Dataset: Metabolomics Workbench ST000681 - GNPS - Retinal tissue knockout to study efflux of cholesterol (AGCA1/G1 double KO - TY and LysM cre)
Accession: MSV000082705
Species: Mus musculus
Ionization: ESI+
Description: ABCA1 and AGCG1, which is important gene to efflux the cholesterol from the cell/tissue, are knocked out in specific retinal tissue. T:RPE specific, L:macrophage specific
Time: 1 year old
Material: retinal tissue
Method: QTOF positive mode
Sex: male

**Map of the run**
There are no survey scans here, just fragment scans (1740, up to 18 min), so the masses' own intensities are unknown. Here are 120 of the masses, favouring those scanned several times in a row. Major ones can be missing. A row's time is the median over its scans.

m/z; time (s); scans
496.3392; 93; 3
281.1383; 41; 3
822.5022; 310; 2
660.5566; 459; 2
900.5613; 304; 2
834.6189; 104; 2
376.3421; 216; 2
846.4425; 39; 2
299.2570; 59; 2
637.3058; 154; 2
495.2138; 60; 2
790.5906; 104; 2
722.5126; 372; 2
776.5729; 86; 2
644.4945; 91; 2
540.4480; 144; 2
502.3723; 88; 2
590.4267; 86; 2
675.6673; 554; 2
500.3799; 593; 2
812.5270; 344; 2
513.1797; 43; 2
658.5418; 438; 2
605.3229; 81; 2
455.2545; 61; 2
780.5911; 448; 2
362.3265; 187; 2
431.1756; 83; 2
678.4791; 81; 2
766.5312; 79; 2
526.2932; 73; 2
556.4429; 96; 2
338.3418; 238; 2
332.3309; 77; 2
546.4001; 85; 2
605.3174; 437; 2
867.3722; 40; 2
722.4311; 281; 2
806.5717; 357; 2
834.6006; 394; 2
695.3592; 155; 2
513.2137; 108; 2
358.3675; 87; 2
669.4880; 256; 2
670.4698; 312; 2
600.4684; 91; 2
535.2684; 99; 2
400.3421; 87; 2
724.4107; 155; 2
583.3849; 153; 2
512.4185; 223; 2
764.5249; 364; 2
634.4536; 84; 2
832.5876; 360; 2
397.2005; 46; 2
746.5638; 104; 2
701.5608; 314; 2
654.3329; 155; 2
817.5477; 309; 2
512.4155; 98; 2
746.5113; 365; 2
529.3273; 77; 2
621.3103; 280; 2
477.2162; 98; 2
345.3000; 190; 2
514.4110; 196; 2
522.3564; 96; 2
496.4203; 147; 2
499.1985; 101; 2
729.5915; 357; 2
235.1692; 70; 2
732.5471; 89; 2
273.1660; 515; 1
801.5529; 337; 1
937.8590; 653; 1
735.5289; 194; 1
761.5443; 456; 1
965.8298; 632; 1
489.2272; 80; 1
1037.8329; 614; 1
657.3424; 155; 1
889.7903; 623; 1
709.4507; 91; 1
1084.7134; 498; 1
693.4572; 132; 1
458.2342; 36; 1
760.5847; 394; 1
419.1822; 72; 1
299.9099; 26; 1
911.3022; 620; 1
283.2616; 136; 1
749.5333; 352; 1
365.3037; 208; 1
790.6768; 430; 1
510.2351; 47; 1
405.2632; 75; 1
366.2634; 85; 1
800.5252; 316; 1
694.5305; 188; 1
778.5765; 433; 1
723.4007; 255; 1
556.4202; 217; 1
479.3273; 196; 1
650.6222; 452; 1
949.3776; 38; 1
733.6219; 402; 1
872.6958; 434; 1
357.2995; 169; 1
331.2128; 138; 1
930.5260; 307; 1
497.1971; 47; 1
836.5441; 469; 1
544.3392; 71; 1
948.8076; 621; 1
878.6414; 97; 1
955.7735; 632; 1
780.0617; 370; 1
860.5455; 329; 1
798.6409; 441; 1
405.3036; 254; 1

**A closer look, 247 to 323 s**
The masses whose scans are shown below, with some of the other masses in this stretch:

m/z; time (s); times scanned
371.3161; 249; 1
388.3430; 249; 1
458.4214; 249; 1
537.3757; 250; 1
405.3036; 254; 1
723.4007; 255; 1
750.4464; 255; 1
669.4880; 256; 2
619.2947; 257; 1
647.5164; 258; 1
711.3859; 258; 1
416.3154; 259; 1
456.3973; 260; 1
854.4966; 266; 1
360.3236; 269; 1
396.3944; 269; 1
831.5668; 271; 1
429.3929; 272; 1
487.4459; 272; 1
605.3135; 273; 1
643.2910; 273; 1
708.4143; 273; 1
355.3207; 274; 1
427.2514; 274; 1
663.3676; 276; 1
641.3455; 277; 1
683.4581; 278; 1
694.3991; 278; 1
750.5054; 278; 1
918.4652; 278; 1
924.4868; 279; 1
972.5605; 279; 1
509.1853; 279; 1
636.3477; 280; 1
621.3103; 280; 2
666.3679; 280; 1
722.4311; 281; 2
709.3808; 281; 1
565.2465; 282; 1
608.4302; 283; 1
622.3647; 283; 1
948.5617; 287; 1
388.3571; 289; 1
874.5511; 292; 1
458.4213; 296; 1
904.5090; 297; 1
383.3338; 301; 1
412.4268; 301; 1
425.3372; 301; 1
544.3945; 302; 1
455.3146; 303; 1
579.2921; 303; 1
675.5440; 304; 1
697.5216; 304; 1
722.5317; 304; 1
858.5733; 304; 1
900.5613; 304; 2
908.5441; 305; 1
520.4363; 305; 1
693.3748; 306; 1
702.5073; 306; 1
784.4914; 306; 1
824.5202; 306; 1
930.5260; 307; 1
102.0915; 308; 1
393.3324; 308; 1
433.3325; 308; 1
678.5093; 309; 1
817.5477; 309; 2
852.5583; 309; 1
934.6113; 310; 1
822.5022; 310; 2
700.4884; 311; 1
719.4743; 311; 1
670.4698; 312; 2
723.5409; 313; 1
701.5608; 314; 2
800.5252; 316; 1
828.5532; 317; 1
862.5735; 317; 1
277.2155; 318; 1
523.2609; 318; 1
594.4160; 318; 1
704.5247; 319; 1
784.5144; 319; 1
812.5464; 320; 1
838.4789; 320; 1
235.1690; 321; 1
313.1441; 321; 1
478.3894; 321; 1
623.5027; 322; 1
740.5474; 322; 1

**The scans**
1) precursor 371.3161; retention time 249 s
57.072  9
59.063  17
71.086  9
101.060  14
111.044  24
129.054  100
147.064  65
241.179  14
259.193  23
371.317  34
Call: Assigned ions: 147.064 C6H11O4+, 129.054 C6H9O3+, 111.044 C6H7O2+. C22H42O4, seen as [M+H]+. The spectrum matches Di(2-ethylhexyl) adipate, CCCCC(CC)COC(=O)CCCCC(=O)OCC(CC)CCCC (MSI level 2). Stereochemistry is not determined. Belongs to Lipids and lipid-like molecules > Fatty Acyls.

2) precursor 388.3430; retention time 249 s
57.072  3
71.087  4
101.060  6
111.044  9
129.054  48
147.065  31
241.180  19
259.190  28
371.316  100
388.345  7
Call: Comes out with scan 1, and together they fit one molecule, C22H42O4, as [M+H]+ there and [M+NH4]+ here. So this ion is probably C22H46NO4+.

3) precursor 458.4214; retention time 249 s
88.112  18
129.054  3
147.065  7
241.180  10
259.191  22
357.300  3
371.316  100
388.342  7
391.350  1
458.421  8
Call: Assigned product ions: 388.342 C22H46NO4+, 371.316 C22H43O4+, 259.191 C14H27O4+, 241.180 C14H25O3+. Best ion formula, uncertain: C27H56NO4+. (p = 0.81) Likely class: Fatty Acyls.

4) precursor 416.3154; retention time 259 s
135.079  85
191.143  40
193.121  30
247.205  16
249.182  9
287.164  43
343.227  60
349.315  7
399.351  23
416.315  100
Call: Ion formula C26H42NO3+; adduct and structure open. (p = 0.93). Likely class: Benzene and substituted derivatives.
Chance of each structure for C26H38O3 [M+NH4]+: CC(C)(C)c1ccc(OCCCOCCCOc2ccc(C(C)(C)C)cc2)cc1 (in silico), p=0.11; not listed, p=0.89

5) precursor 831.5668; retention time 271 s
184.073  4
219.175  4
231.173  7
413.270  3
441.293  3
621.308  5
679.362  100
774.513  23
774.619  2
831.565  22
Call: Assigned ions: 231.173 C16H23O+, 184.073 C5H15NO4P+. Best ion formula, uncertain: C47H80N2O8P+. Much of the strong signal is not assigned to this ion.

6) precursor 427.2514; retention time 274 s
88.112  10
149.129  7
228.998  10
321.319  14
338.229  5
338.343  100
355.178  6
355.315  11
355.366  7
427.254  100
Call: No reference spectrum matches. No confident formula. Small ions: 88.112 C5H14N+.

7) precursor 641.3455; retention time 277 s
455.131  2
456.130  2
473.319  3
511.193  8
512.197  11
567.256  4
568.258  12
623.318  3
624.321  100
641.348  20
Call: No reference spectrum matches. Candidate ion formulas, none certain: C39H46N4NaO3+ 0.12.

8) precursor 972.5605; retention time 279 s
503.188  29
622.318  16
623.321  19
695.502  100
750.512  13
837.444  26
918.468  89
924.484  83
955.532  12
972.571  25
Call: PI 44:12, C53H79O13P, [M+NH4]+; phosphatidylinositol by its class-specific fragments.

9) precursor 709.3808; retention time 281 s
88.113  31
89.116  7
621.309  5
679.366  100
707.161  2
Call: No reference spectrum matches. No confident formula. Mass differences fit CH2O to 679.366. Small ions: 88.113 C5H14N+.

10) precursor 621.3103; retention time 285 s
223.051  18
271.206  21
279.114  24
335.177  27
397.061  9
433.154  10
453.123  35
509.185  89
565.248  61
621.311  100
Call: Fragment formulas: 565.248 C29H43O7P2+, 509.185 C25H35O7P2+, 453.123 C21H27O7P2+. Likely formula C33H50O7P2 ([M+H]+, ion C33H51O7P2+). (p = 0.96) Likely class: Benzene and substituted derivatives.

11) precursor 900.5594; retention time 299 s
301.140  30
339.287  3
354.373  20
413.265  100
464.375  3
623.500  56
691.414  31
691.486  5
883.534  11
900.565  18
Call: Lipid: PI 38:6 (C47H79O13P, [M+NH4]+). Sum composition; the individual chains are not resolved.

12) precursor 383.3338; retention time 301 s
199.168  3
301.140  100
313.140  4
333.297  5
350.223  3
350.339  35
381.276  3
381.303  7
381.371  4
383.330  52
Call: Best ion formula, uncertain: C27H43O+. Possibly formed in the source. Much of the strong signal is not assigned to this ion.

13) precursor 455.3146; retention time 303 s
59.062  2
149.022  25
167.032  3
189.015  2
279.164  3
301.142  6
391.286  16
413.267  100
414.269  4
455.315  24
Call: Likely formula C27H44O4 ([M+Na]+, ion C27H44NaO4+). (p = 0.94). Likely class: Benzene and substituted derivatives.
Chance of each structure for C27H44O4 [M+Na]+: 1-O-hexadecyl 2-O-propan-2-yl benzene-1,2-dicarboxylate, CCCCCCCCCCCCCCCCOC(=O)c1ccccc1C(=O)OC(C)C, p=0.13; not listed, p=0.87

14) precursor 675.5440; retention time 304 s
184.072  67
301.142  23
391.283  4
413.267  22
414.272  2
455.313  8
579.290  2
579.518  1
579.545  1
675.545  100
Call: SM 32:1;O2, C37H75N2O6P, [M+H]+; sphingomyelin by its class-specific fragments. Only the total of carbons and double bonds is known.

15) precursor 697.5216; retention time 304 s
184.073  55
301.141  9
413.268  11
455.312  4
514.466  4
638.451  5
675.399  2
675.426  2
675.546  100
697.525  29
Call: Elutes with scan 14, and the two masses fit one molecule, C37H75N2O6P, as [M+H]+ there and [M+Na]+ here. The ion is then C37H75N2NaO6P+.

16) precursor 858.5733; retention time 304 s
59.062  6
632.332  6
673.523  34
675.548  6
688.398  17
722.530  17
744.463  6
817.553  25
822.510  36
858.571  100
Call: Best ion formula, uncertain: C50H76N5O7+. This ion alone may not settle the call. (p = 0.62)

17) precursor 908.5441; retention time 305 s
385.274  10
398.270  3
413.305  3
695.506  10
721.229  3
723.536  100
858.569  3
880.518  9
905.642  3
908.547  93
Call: Fragments are those of a phosphatidylserine. Mass fits PS 46:12, C52H78NO10P, as [M+H]+.

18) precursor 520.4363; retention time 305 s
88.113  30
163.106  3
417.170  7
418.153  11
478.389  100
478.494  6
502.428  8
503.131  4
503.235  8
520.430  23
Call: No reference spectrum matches. Candidate ion formulas, none certain: C32H58NO4+ 0.90. If right, neutral C32H57NO4, [M+H]+. Mass differences fit C3H6 to 478.389. Small ions: 88.113 C5H14N+.

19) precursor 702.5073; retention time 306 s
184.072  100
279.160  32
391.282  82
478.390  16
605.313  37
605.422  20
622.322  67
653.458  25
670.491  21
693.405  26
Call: Assigned product ions: 391.282 C24H39O4+, 279.160 C16H23O4+, 184.072 C5H15NO4P+. Lipid: PC 30:2 (C38H72NO8P, [M+H]+). Only the total of carbons and double bonds is known.

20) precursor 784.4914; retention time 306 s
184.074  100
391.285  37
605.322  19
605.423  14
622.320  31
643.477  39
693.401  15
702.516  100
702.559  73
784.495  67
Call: Fragment formulas: 391.285 C24H39O4+, 184.074 C5H15NO4P+. Best ion formula, uncertain: C45H71NO8P+.

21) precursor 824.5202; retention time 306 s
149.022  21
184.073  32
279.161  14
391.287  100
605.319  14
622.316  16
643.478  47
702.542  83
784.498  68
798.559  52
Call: Probably PC 38:8, C46H76NO8P, as [M+Na]+. This ion alone may not settle the call. (p = 0.81)

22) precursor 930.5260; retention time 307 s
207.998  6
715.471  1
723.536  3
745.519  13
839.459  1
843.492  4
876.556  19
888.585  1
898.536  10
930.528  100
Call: Appears at about the same time as scan 17, and the two masses fit one molecule, C52H78NO10P, as [M+H]+ there and [M+Na]+ here. That would make the ion C52H78NNaO10P+.

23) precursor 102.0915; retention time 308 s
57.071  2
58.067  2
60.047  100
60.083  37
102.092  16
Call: Best ion formula, uncertain: C5H12NO+. Much of the strong signal is not assigned to this ion.

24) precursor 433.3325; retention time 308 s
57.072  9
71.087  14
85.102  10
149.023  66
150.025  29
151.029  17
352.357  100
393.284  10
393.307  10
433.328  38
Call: Likely formula C27H44O4 ([M+H]+, ion C27H45O4+). Much of the strong signal is not assigned to this ion.

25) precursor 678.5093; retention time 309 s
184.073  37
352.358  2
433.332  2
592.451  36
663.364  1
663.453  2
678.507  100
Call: PC 28:0, C36H72NO8P, [M+H]+; phosphatidylcholine by its class-specific fragments.

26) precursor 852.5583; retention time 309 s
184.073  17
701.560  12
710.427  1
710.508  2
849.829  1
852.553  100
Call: Fragments are those of a phosphatidylcholine. Mass fits PC 42:11, C50H78NO8P, as [M+H]+.

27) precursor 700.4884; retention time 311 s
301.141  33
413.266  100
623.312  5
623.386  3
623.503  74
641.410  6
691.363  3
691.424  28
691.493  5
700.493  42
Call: Comes out with scan 25, and the two masses fit one molecule, C36H72NO8P, as [M+H]+ there and [M+Na]+ here. Probably PC 28:0, C36H72NO8P, as [M+Na]+. This ion alone may not settle the call. (p = 0.77)

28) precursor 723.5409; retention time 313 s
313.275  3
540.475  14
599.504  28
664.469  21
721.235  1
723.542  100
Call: Likely formula C39H77N2O6P ([M+Na]+, ion C39H77N2NaO6P+). (p = 0.88) Likely class: Sphingolipids.

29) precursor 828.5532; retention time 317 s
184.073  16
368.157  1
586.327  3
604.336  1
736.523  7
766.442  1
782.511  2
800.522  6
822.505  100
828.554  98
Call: Best ion formula, uncertain: C48H79NO8P+. A better scan would help confirm this.

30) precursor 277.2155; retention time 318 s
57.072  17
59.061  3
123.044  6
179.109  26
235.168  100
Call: Likely formula C18H28O2 ([M+H]+, ion C18H29O2+). (p = 0.97)

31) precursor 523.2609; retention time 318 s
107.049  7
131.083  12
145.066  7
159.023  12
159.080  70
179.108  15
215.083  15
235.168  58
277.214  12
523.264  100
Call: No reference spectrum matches. No confident formula.

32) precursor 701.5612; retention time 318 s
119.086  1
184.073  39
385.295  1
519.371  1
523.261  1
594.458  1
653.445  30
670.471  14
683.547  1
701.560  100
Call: Comes out with scan 28, and the two masses fit one molecule, C39H77N2O6P, as [M+Na]+ there and [M+H]+ here. Level 3: SM 34:2;O2 | C39H77N2O6P | [M+H]+. Only the total of carbons and double bonds is known.

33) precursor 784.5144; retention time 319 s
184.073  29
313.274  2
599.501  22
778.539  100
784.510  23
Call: Ion formula C42H75NO10P+; adduct and structure open. Much of the strong signal is not assigned to this ion.

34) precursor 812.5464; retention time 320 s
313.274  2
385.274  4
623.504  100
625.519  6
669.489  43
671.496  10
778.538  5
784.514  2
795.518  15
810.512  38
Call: Lipid: PG 38:6 (C44H75O10P, [M+NH4]+).

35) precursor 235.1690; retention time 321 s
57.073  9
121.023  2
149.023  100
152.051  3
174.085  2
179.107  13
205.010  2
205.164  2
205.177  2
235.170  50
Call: Likely formula C15H22O2 ([M+H]+, ion C15H23O2+). Much of the strong signal is not assigned to this ion.

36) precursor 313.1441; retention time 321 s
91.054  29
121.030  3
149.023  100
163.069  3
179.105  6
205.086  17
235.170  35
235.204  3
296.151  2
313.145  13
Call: [M+H]+ of C19H20O4; probably Benzyl butyl phthalate, CCCCOC(=O)c1ccccc1C(=O)OCc1ccccc1 or a near isomer. (p = 0.78). Likely class: Benzene and substituted derivatives.
Chance of each structure for C19H20O4 [M+H]+: Benzyl butyl phthalate, CCCCOC(=O)c1ccccc1C(=O)OCc1ccccc1, p=0.43; not listed, p=0.57

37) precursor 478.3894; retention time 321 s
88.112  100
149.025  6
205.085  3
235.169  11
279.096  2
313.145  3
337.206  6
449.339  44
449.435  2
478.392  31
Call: Best ion formula, uncertain: C29H52NO4+. A better scan would help confirm this. (p = 0.81)

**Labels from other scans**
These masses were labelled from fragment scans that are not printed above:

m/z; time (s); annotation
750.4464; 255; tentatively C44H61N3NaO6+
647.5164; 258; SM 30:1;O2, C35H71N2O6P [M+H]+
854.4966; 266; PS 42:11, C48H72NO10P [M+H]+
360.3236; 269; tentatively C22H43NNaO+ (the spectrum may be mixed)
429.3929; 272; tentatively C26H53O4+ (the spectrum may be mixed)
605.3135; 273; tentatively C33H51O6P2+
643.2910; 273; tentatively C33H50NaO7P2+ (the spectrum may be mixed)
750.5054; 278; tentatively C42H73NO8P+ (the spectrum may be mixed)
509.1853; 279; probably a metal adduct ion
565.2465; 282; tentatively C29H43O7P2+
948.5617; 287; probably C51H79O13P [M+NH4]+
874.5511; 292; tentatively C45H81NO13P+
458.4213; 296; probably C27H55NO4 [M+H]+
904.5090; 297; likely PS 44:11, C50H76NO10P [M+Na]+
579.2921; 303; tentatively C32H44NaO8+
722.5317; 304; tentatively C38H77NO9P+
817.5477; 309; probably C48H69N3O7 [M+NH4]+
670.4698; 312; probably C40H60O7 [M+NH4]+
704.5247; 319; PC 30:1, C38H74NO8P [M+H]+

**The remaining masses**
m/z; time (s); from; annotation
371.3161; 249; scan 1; putatively Di(2-ethylhexyl) adipate, C22H42O4 [M+H]+, usually a lab contaminant
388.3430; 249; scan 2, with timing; probably [M+NH4]+ of the molecule that gives 371.3161 (putatively Di(2-ethylhexyl) adipate), usually a lab contaminant
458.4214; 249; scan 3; tentatively C27H56NO4+
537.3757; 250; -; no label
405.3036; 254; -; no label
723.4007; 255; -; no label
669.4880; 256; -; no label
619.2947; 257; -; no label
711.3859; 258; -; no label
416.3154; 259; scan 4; C26H42NO3+
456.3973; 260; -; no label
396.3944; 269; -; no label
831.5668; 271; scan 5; tentatively C47H80N2O8P+ (the spectrum may be mixed)
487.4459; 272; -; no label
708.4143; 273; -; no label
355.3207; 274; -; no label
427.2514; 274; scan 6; no label
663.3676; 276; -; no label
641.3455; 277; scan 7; no label
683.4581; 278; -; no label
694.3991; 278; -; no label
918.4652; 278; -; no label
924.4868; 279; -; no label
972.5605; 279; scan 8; PI 44:12, C53H79O13P [M+NH4]+
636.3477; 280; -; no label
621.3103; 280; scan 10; probably C33H50O7P2 [M+H]+
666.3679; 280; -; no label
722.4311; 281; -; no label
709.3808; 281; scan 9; no label
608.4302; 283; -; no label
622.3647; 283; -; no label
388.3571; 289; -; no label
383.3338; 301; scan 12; tentatively C27H43O+ (the spectrum may be mixed)
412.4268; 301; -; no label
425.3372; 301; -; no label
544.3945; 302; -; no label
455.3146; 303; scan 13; probably C27H44O4 [M+Na]+
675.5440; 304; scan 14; SM 32:1;O2, C37H75N2O6P [M+H]+
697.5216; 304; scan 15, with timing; probably [M+Na]+ of the molecule that gives 675.5440 (SM 32:1;O2)
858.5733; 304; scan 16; tentatively C50H76N5O7+
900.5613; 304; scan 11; PI 38:6, C47H79O13P [M+NH4]+
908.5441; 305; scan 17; PS 46:12, C52H78NO10P [M+H]+
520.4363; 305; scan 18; no label
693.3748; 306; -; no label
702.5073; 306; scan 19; PC 30:2, C38H72NO8P [M+H]+
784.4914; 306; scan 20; tentatively C45H71NO8P+
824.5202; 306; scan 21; likely PC 38:8, C46H76NO8P [M+Na]+
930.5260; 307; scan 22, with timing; probably [M+Na]+ of the molecule that gives 908.5441 (PS 46:12)
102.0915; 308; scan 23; tentatively C5H12NO+ (the spectrum may be mixed)
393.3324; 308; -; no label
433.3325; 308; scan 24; probably C27H44O4 [M+H]+ (the spectrum may be mixed)
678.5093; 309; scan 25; PC 28:0, C36H72NO8P [M+H]+
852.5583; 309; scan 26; PC 42:11, C50H78NO8P [M+H]+
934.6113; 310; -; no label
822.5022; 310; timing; probably [M+Na]+ of the molecule that gives 817.5477 (C48H69N3O7)
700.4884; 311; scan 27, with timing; probably [M+Na]+ of the molecule that gives 678.5093 (PC 28:0)
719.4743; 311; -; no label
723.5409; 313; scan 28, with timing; probably [M+Na]+ of the molecule that gives 701.5608 (SM 34:2;O2)
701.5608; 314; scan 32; SM 34:2;O2, C39H77N2O6P [M+H]+
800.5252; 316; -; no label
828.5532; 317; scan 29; tentatively C48H79NO8P+
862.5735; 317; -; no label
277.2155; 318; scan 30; probably C18H28O2 [M+H]+
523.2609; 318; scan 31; no label
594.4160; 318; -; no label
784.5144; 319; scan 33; probably C42H75NO10P+ (the spectrum may be mixed)
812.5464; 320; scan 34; PG 38:6 or its isomer BMP, C44H75O10P [M+NH4]+
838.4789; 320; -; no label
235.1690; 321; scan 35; probably C15H22O2 [M+H]+ (the spectrum may be mixed)
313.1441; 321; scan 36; likely Benzyl butyl phthalate or an isomer, C19H20O4 [M+H]+, usually a lab contaminant
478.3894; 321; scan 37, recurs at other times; tentatively C29H52NO4+ (perhaps background, or a peak's tail)
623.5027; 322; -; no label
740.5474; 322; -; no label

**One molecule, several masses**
- At 249 s, 2 masses probably come from one molecule, putatively Di(2-ethylhexyl) adipate (C22H42O4), usually a lab contaminant: 371.3161 [M+H]+ and 388.3430 [M+NH4]+.
- At 304 s, 2 masses probably come from one molecule, SM 32:1;O2 (C37H75N2O6P): 675.5440 [M+H]+ and 697.5216 [M+Na]+.
- At 305 s, 2 masses probably come from one molecule, PS 46:12 (C52H78NO10P): 908.5441 [M+H]+ and 930.5260 [M+Na]+.
- At 309 s, 2 masses probably come from one molecule, PC 28:0 (C36H72NO8P): 678.5093 [M+H]+ and 700.4884 [M+Na]+.
- At 309 s, 2 masses probably come from one molecule, C48H69N3O7: 817.5477 [M+NH4]+ and 822.5022 [M+Na]+.
- At 314 s, 2 masses probably come from one molecule, SM 34:2;O2 (C39H77N2O6P): 701.5608 [M+H]+ and 723.5409 [M+Na]+.